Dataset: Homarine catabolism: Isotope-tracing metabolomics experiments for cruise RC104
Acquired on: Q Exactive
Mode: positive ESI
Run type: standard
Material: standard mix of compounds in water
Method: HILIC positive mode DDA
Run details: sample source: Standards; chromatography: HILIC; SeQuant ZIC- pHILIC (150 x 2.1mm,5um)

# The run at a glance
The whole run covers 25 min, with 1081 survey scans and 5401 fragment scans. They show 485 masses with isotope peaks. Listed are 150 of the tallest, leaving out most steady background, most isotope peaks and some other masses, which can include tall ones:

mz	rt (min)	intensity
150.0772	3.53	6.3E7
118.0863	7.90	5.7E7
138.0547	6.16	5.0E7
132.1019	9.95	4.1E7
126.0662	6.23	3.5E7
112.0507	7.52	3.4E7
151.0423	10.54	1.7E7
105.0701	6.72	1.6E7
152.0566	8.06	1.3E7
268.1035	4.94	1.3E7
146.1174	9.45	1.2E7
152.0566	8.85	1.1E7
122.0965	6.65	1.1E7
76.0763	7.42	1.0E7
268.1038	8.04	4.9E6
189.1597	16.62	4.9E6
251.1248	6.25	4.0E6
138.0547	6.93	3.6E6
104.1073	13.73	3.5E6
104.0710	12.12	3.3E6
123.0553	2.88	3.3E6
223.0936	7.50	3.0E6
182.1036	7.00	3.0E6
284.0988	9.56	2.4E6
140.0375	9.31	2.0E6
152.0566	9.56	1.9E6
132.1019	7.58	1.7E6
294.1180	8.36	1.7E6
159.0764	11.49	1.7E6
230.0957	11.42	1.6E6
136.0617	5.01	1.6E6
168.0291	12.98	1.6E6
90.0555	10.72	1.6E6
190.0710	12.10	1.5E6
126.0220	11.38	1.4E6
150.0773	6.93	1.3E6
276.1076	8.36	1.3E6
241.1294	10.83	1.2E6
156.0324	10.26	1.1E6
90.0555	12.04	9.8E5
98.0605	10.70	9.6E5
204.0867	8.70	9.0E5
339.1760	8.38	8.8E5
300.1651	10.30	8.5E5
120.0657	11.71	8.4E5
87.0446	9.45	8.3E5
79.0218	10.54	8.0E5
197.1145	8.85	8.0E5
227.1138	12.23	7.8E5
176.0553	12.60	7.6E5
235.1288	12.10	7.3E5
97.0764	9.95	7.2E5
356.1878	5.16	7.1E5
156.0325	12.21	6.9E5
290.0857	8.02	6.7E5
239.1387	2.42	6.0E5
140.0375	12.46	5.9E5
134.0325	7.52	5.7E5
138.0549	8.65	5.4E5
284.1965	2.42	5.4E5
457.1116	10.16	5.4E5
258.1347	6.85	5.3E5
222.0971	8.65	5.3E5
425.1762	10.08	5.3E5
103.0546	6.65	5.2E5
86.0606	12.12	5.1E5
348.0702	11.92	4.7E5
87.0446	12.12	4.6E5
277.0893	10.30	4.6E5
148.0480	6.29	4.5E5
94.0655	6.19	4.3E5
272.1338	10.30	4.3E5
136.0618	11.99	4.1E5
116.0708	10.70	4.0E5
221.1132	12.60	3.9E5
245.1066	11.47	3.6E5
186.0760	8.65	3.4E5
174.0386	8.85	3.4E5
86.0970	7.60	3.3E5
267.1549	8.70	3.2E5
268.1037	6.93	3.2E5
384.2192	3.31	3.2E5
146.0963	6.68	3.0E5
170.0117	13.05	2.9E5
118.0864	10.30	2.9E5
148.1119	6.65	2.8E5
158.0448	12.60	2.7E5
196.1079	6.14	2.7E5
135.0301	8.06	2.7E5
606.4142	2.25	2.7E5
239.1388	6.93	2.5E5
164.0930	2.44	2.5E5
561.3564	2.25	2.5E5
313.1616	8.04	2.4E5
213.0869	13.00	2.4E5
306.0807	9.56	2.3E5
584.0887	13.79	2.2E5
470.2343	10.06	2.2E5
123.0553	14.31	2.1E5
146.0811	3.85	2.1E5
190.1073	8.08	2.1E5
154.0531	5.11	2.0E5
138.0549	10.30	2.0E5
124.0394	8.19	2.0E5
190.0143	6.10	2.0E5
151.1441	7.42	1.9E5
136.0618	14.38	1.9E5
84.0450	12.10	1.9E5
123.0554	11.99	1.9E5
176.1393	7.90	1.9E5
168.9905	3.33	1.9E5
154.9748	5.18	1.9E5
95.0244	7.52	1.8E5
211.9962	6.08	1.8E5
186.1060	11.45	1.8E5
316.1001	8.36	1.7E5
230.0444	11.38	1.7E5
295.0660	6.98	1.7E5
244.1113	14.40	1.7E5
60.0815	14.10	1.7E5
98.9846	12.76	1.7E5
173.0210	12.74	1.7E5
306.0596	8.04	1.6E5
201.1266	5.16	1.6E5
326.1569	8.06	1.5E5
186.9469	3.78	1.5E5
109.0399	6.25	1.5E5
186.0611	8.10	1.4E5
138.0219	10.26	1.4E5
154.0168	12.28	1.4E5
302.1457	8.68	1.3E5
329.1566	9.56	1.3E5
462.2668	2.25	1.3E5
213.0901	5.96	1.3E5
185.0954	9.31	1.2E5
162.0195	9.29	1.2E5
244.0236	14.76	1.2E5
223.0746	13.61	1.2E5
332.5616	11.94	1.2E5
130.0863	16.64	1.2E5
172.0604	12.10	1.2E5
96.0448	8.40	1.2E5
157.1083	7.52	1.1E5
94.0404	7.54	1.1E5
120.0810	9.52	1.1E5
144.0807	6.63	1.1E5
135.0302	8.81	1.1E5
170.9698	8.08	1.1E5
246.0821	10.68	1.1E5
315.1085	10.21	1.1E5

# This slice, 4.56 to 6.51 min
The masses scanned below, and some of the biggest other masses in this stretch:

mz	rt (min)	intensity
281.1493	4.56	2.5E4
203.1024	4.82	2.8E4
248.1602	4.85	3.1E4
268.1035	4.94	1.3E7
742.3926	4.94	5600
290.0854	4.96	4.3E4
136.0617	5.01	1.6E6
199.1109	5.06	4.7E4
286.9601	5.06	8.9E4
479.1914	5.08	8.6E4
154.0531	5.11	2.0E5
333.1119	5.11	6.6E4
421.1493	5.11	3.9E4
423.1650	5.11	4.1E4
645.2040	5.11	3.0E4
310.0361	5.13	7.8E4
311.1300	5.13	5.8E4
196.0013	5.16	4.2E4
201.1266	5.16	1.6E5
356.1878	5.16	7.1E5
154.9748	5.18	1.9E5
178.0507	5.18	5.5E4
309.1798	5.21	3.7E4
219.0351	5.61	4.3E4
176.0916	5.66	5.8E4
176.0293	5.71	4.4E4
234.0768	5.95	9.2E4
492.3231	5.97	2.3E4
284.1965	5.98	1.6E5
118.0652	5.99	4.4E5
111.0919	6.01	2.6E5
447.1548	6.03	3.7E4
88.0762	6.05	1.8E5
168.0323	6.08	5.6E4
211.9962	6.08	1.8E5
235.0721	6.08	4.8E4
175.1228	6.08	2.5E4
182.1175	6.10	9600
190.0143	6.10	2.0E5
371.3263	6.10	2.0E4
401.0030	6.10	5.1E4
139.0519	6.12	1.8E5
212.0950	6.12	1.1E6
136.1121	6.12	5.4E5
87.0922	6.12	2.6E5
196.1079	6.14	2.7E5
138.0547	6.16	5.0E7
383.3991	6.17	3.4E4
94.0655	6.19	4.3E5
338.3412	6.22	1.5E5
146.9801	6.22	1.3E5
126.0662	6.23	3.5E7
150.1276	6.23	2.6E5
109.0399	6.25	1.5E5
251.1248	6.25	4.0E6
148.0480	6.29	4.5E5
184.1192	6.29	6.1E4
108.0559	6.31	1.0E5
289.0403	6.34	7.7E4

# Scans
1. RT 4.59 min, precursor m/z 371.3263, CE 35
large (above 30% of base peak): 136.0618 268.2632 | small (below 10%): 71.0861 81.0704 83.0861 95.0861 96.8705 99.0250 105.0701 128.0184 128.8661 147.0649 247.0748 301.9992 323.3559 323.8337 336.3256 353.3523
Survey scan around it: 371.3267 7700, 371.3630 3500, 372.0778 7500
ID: Fragments: 268.2632 C17H34NO+, 95.0861 C7H11+, 83.0861 C6H11+, 81.0704 C6H9+. Best ion formula, uncertain: C21H43N2O3+. Class: Carboxylic acids and derivatives.

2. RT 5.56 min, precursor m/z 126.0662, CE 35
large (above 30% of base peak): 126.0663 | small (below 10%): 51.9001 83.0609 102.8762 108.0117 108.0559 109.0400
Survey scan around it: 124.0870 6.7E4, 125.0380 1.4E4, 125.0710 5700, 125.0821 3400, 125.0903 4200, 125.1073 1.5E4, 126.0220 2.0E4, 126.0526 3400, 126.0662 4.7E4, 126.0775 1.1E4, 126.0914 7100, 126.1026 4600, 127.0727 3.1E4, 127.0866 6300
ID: Losses from the precursor: NH3 to 109.0400, H2O to 108.0559, HNCO to 83.0609. Assigned product ions: 109.0400 C5H5N2O+, 108.0559 C5H6N3+, 83.0609 C4H7N2+. [M+H]+ of C5H7N3O; a weak lead is 5-methylcytosine, Cc1cnc(=O)[nH]c1N or something close to it. Class: Diazines.
Structure candidates for C5H7N3O [M+H]+, most likely first: 5-methylcytosine, Cc1cnc(=O)[nH]c1N (0.41); 1-Methylcytosine, Cn1ccc(N)nc1=O (0.07); none of these (0.52)

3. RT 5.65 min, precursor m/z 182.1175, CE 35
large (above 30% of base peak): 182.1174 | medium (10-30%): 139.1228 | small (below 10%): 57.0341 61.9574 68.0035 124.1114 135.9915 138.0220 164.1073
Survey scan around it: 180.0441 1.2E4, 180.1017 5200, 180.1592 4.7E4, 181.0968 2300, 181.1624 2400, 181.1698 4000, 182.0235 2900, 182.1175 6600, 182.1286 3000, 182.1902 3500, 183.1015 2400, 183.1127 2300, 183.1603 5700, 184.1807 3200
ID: Losses from the precursor: H2O to 164.1073. Assigned product ions: 164.1073 C10H14NO+, 124.1114 C8H14N+, 57.0341 C3H5O+. Ion C10H16NO2+, likely [M+H]+ of C10H15NO2; structure open. The spectrum may be mixed.

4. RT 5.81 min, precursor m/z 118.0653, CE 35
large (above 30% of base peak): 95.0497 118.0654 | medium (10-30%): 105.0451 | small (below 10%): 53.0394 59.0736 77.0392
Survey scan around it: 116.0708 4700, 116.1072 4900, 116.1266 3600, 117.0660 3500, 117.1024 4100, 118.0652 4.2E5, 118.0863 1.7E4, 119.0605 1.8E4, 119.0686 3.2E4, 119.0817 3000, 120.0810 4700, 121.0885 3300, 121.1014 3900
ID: Assigned ions: 77.0392 C6H5+, 53.0394 C4H5+. Best ion formula, uncertain: C8H8N+.

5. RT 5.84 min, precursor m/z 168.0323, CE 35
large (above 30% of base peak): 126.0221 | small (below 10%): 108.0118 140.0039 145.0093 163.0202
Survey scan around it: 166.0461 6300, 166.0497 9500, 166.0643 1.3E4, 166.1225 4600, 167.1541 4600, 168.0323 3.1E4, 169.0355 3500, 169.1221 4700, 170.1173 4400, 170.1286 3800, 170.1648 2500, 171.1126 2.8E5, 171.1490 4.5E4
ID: Losses from the precursor: C2H2O to 126.0221. Assigned ions: 126.0221 C2H8NO3S+, 108.0118 C2H6NO2S+. Ion C4H10NO4S+, likely [M+H]+ of C4H9NO4S; structure open. Class: Organic sulfonic acids and derivatives.
Structure candidates for C4H9NO4S [M+H]+, most likely first: N-Acetyltaurine, CC(=O)NCCS(=O)(=O)O (0.43); none of these (0.57)

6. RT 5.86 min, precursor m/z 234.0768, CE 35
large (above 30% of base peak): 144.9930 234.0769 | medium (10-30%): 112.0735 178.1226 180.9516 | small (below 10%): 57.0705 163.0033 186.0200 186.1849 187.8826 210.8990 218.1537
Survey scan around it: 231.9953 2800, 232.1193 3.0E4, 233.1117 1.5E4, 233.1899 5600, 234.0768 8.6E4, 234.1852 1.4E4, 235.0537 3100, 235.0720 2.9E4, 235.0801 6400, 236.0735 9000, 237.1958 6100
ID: Fragments: 163.0033 C3H8NaO4S+, 144.9930 C3H6NaO3S+, 112.0735 C4H11NNaO+. [M+Na]+ of C7H17NO4S; best candidate, uncertain: C[N+](C)(CCO)CCCS(=O)(=O)[O-]. Class: Organic sulfonic acids and derivatives.
Structure candidates for C7H17NO4S [M+Na]+, most likely first: C[N+](C)(CCO)CCCS(=O)(=O)[O-] (0.54); none of these (0.46)

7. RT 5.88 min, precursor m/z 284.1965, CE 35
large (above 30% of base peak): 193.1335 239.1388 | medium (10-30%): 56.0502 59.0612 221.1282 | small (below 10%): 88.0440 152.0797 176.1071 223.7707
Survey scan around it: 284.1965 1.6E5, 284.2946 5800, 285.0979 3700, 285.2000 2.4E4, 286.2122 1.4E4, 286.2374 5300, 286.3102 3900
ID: Losses from the precursor: C2H7N to 239.1388, C3H9NO2 to 193.1335. Best ion formula, uncertain: C14H26N3O3+. This scan alone may not settle the call.

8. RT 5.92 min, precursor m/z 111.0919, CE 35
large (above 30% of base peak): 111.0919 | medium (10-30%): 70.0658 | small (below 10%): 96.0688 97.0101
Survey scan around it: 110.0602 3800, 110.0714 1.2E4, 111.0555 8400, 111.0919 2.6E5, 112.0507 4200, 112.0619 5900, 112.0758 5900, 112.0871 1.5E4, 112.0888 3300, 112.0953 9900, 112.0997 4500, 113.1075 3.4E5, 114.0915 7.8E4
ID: Best ion formula, uncertain: C6H11N2+.

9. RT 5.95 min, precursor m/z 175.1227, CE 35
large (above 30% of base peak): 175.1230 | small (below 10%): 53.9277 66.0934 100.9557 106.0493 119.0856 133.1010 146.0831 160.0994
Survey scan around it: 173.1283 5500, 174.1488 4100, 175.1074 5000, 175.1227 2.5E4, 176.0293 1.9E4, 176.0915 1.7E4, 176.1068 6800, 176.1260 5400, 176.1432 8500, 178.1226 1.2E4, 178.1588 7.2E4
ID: The ion is C11H15N2+. This scan alone may not settle the call.

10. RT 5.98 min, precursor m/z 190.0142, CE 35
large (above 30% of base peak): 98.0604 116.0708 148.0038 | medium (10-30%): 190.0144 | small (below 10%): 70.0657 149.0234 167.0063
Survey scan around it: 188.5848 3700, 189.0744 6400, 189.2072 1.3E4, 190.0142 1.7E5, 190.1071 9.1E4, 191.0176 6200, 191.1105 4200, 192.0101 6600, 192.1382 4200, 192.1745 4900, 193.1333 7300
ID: Elutes with scan 5, and the two masses fit one molecule, C4H9NO4S, as [M+H]+ there and [M+Na]+ here. From this scan alone: Losses from the precursor: C2H2O to 148.0038. No formula scored well. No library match.

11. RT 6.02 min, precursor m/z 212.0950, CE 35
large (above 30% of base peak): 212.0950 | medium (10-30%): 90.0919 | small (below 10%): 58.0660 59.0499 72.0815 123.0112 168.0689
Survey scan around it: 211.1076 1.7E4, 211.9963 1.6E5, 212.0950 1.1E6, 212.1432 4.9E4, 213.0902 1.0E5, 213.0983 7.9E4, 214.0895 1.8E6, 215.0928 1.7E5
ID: Peaks explained: 123.0112 C3H7O3S+, 90.0919 C4H12NO+, 72.0815 C4H10N+. The ion is C7H18NO4S+.

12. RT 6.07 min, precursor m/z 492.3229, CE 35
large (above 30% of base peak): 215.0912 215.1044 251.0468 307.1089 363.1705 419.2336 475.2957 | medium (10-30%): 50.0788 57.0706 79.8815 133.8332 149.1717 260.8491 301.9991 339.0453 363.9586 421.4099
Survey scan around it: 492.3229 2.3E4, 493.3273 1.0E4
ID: The ion is C28H47NO4P+. This scan alone may not settle the call.

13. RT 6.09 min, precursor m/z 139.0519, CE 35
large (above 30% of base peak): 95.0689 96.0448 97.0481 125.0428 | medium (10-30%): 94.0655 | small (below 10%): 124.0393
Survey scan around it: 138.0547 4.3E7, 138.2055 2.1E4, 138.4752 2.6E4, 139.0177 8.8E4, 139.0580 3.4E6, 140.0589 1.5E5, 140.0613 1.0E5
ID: Fragments with one fitting formula: 124.0393 C6H6NO2+, 96.0448 C5H6NO+. No formula scored well. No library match. The spectrum may be mixed.

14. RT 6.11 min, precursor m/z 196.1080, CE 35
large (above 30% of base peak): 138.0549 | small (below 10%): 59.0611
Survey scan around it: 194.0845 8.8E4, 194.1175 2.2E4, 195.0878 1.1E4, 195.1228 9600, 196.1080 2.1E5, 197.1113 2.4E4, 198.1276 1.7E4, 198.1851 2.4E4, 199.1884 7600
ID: Assigned product ions: 138.0549 C7H8NO2+, 59.0611 C2H7N2+. Best ion formula, uncertain: C9H14N3O2+.

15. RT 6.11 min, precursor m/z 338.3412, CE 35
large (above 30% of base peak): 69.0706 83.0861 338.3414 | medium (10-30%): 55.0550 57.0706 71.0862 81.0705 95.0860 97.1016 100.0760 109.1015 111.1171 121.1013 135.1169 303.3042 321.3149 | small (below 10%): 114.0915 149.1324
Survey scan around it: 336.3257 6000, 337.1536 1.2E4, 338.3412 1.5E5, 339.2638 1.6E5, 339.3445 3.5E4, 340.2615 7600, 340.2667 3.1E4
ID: Losses from the precursor: NH3 to 321.3149, H2O + NH3 to 303.3042. Fragments: 97.1016 C7H13+, 83.0861 C6H11+, 69.0706 C5H9+. Ion C22H44NO+, likely [M+H]+ of C22H43NO; structure open.

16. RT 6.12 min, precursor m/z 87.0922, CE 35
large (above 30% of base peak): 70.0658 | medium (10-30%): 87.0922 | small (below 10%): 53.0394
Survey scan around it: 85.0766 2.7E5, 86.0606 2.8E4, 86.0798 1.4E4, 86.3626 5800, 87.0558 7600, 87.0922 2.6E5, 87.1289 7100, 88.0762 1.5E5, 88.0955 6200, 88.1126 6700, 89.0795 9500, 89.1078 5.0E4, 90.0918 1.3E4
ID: Losses from the precursor: NH3 to 70.0658. Ion C4H11N2+, likely [M+H]+ of C4H10N2; structure open.
Structure candidates for C4H10N2 [M+H]+, most likely first: 2-methylprop-1-ene-1,1-diamine, CC(C)=C(N)N (0.11); 1-imino-2-methylpropan-2-amine, CC(C)(N)C=N (0.04); but-3-ene-1,1-diamine, C=CCC(N)N (0.04); 2-(methylideneamino)propan-2-amine, C=NC(C)(C)N (0.04); pyrrolidin-3-amine, NC1CCNC1 (0.03); none of these (0.74)

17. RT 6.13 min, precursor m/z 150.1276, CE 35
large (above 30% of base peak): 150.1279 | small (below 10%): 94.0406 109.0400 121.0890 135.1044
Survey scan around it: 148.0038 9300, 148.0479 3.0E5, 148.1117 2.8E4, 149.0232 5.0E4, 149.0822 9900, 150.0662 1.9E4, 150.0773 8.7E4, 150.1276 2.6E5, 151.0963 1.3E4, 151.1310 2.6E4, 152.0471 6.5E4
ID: The ion is C10H16N+.

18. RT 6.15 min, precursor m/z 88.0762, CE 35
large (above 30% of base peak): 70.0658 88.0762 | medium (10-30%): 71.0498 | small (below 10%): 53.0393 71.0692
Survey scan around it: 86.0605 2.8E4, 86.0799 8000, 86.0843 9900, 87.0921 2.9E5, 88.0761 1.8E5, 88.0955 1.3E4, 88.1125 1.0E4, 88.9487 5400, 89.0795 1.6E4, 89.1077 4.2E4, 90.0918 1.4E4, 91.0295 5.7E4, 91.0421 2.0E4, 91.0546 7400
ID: Losses from the precursor: NH3 to 71.0498, H2O to 70.0658. No formula scored well. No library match.

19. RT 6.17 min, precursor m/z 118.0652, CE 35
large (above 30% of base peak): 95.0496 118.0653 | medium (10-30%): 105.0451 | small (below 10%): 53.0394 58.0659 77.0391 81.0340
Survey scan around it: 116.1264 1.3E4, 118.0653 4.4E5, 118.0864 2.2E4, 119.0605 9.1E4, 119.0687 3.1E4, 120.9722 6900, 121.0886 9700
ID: Fragments: 77.0391 C6H5+, 53.0394 C4H5+. Best ion formula, uncertain: C8H8N+.

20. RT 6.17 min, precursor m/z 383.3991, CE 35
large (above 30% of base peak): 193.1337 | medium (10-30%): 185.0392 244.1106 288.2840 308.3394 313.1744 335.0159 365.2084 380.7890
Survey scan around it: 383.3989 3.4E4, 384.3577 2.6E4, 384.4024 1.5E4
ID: Tentative formulas, best first: C24H51N2O+ 0.35. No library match.

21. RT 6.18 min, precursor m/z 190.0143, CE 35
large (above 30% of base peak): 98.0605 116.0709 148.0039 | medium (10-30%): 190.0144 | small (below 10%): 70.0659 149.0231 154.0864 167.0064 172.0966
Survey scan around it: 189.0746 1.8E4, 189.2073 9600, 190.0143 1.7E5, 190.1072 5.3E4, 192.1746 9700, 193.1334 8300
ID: This mass peaks at the same time as that of scan 5, and the two masses fit one molecule, C4H9NO4S, as [M+H]+ there and [M+Na]+ here. Going by this scan only: Losses from the precursor: C2H2O to 148.0039. No formula scored well. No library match.

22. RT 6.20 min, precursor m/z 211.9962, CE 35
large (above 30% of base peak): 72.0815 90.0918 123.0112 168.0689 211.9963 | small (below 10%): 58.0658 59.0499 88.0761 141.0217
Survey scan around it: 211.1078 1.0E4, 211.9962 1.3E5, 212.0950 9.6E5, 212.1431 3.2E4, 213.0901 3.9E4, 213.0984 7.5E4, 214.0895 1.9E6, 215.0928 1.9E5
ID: This mass peaks at the same time as that of scan 5, and the two masses fit one molecule, C4H9NO4S, as [M+H]+ there and [M+2Na-H]+ here. Without that clue: No formula scored well. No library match. The spectrum may be mixed.

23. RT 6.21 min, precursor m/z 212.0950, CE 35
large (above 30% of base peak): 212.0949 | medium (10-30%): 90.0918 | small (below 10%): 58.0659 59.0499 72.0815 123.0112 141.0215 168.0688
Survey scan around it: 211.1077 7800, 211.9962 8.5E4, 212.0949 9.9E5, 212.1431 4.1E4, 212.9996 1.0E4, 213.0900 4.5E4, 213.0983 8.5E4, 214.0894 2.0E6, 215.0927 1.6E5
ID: Assigned ions: 168.0688 C5H14NO3S+, 123.0112 C3H7O3S+, 90.0918 C4H12NO+, 72.0815 C4H10N+. The ion is C7H18NO4S+. Class: Organic sulfonic acids and derivatives.

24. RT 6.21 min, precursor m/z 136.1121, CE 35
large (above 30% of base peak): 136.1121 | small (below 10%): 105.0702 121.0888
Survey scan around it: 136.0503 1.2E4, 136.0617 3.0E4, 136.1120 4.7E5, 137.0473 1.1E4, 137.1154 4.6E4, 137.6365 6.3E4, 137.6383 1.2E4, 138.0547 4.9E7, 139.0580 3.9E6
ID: Losses from the precursor: CH5N to 105.0702. The ion is C9H14N+. This scan alone may not settle the call.

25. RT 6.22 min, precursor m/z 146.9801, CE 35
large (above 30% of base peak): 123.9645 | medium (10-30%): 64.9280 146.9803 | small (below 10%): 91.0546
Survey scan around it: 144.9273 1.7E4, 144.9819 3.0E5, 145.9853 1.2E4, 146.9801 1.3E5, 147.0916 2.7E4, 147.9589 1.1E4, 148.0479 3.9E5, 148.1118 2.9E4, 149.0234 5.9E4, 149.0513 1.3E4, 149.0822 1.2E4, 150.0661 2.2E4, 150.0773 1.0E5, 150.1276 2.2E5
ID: Likely inorganic or metal-containing ion.

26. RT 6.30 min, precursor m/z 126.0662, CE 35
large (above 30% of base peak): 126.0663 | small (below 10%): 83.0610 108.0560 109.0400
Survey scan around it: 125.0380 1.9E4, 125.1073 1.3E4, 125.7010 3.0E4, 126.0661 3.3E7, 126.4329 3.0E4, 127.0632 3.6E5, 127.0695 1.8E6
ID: Losses from the precursor: NH3 to 109.0400, H2O to 108.0560, HNCO to 83.0610. Assigned product ions: 109.0400 C5H5N2O+, 108.0560 C5H6N3+, 83.0610 C4H7N2+. [M+H]+ of C5H7N3O; best candidate, uncertain: 5-methylcytosine, Cc1cnc(=O)[nH]c1N. Class: Diazines.
Structure candidates for C5H7N3O [M+H]+, most likely first: 5-methylcytosine, Cc1cnc(=O)[nH]c1N (0.52); 1-Methylcytosine, Cn1ccc(N)nc1=O (0.04); none of these (0.44)

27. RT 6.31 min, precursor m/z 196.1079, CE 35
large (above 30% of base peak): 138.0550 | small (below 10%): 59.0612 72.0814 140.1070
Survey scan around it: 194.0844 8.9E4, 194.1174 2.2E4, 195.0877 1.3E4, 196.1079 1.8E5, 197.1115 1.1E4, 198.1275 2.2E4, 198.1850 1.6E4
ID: Peaks explained: 138.0550 C7H8NO2+, 59.0612 C2H7N2+. Best ion formula, uncertain: C9H14N3O2+.

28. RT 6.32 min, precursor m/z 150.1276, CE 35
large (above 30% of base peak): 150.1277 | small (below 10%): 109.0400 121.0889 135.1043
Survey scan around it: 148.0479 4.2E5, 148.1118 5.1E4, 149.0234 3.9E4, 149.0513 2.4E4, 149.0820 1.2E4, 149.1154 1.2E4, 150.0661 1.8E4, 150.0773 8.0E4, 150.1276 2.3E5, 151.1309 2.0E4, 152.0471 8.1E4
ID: The ion is C10H16N+.

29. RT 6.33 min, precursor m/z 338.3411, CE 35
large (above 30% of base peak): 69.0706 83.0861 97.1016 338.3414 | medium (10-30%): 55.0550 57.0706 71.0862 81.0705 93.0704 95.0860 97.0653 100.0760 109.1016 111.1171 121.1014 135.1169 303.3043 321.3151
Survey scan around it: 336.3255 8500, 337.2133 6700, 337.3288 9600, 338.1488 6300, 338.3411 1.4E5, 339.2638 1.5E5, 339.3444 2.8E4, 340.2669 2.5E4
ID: Losses from the precursor: NH3 to 321.3151, H2O + NH3 to 303.3043. Fragments: 97.1016 C7H13+, 83.0861 C6H11+, 81.0705 C6H9+, 71.0862 C5H11+, 69.0706 C5H9+, 57.0706 C4H9+. Ion C22H44NO+, likely [M+H]+ of C22H43NO; structure open. Class: Fatty Acyls.

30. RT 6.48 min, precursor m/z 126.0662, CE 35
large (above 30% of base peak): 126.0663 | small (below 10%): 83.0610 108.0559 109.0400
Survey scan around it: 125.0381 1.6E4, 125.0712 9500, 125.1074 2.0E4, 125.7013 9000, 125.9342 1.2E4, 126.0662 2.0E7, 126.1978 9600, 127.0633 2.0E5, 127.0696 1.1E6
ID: Losses from the precursor: NH3 to 109.0400, H2O to 108.0559, HNCO to 83.0610. Fragments: 109.0400 C5H5N2O+, 108.0559 C5H6N3+, 83.0610 C4H7N2+. [M+H]+ of C5H7N3O; best candidate, uncertain: 5-methylcytosine, Cc1cnc(=O)[nH]c1N. Class: Diazines.
Structure candidates for C5H7N3O [M+H]+, most likely first: 5-methylcytosine, Cc1cnc(=O)[nH]c1N (0.52); 1-Methylcytosine, Cn1ccc(N)nc1=O (0.04); none of these (0.44)

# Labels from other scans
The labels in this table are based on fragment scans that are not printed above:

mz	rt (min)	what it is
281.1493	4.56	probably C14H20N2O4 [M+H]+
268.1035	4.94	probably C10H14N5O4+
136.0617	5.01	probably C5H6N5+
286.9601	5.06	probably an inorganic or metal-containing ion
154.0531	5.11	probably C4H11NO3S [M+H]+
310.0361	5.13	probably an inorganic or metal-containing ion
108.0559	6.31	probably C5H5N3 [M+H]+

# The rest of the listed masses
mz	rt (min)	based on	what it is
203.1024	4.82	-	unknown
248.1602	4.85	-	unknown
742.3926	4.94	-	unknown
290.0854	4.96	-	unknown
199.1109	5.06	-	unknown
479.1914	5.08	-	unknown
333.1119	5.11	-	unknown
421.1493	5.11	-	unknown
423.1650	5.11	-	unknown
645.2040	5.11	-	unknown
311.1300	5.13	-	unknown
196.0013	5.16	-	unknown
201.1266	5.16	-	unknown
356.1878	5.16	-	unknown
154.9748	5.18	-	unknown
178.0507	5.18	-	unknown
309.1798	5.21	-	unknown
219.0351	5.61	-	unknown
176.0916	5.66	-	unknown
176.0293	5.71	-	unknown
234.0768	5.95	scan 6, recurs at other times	tentatively C[N+](C)(CCO)CCCS(=O)(=O)[O-], C7H17NO4S [M+Na]+, usually a lab contaminant (perhaps background, or a peak's tail)
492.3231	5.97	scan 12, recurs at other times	probably C28H47NO4P+ (perhaps background, or a peak's tail)
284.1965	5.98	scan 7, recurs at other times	tentatively C14H26N3O3+ (perhaps background, or a peak's tail)
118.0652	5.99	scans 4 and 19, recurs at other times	tentatively C8H8N+ (perhaps background, or a peak's tail)
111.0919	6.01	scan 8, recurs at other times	tentatively C6H11N2+ (perhaps background, or a peak's tail)
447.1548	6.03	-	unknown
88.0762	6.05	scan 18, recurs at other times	unknown (perhaps background, or a peak's tail)
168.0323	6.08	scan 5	probably C4H9NO4S [M+H]+
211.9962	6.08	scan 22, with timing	probably [M+2Na-H]+ of the molecule that gives 168.0323 (C4H9NO4S)
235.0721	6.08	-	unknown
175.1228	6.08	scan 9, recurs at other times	probably C11H15N2+ (perhaps background, or a peak's tail)
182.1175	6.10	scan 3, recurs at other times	probably C10H15NO2 [M+H]+ (the spectrum may be mixed) (perhaps background, or a peak's tail)
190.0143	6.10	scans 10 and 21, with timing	probably [M+Na]+ of the molecule that gives 168.0323 (C4H9NO4S)
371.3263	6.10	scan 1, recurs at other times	tentatively C21H43N2O3+ (perhaps background, or a peak's tail)
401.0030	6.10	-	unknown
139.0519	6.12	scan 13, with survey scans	probably an isotope peak of 138.0547
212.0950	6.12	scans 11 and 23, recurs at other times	C7H18NO4S+ (perhaps background, or a peak's tail)
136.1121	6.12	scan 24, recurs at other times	probably C9H14N+ (perhaps background, or a peak's tail)
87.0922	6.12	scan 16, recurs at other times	probably C4H10N2 [M+H]+ (perhaps background, or a peak's tail)
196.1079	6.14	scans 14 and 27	tentatively C9H14N3O2+
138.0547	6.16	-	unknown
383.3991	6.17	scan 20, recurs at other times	unknown (perhaps background, or a peak's tail)
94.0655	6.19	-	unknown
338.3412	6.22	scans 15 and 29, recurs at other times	probably C22H43NO [M+H]+ (perhaps background, or a peak's tail)
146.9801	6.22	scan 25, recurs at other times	probably an inorganic or metal-containing ion (perhaps background, or a peak's tail)
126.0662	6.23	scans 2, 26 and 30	tentatively 5-methylcytosine or an isomer, C5H7N3O [M+H]+
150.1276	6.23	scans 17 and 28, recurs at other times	probably C10H16N+ (perhaps background, or a peak's tail)
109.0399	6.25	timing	probably [M+H-NH3]+ of the molecule that gives 126.0662 (tentatively 5-methylcytosine or an isomer)
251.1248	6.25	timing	probably [2M+H]+ of the molecule that gives 126.0662 (tentatively 5-methylcytosine or an isomer)
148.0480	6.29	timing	probably [M+Na]+ of the molecule that gives 126.0662 (tentatively 5-methylcytosine or an isomer)
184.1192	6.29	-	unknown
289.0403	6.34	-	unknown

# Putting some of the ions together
- At 6.08 min, 3 masses probably come from one molecule, C4H9NO4S: 168.0323 [M+H]+, 190.0143 [M+Na]+ and 211.9962 [M+2Na-H]+.
- At 6.23 min, 4 masses probably come from one molecule, tentatively 5-methylcytosine or an isomer (C5H7N3O): 126.0662 [M+H]+, 148.0480 [M+Na]+, 251.1248 [2M+H]+ and 109.0399 [M+H-NH3]+.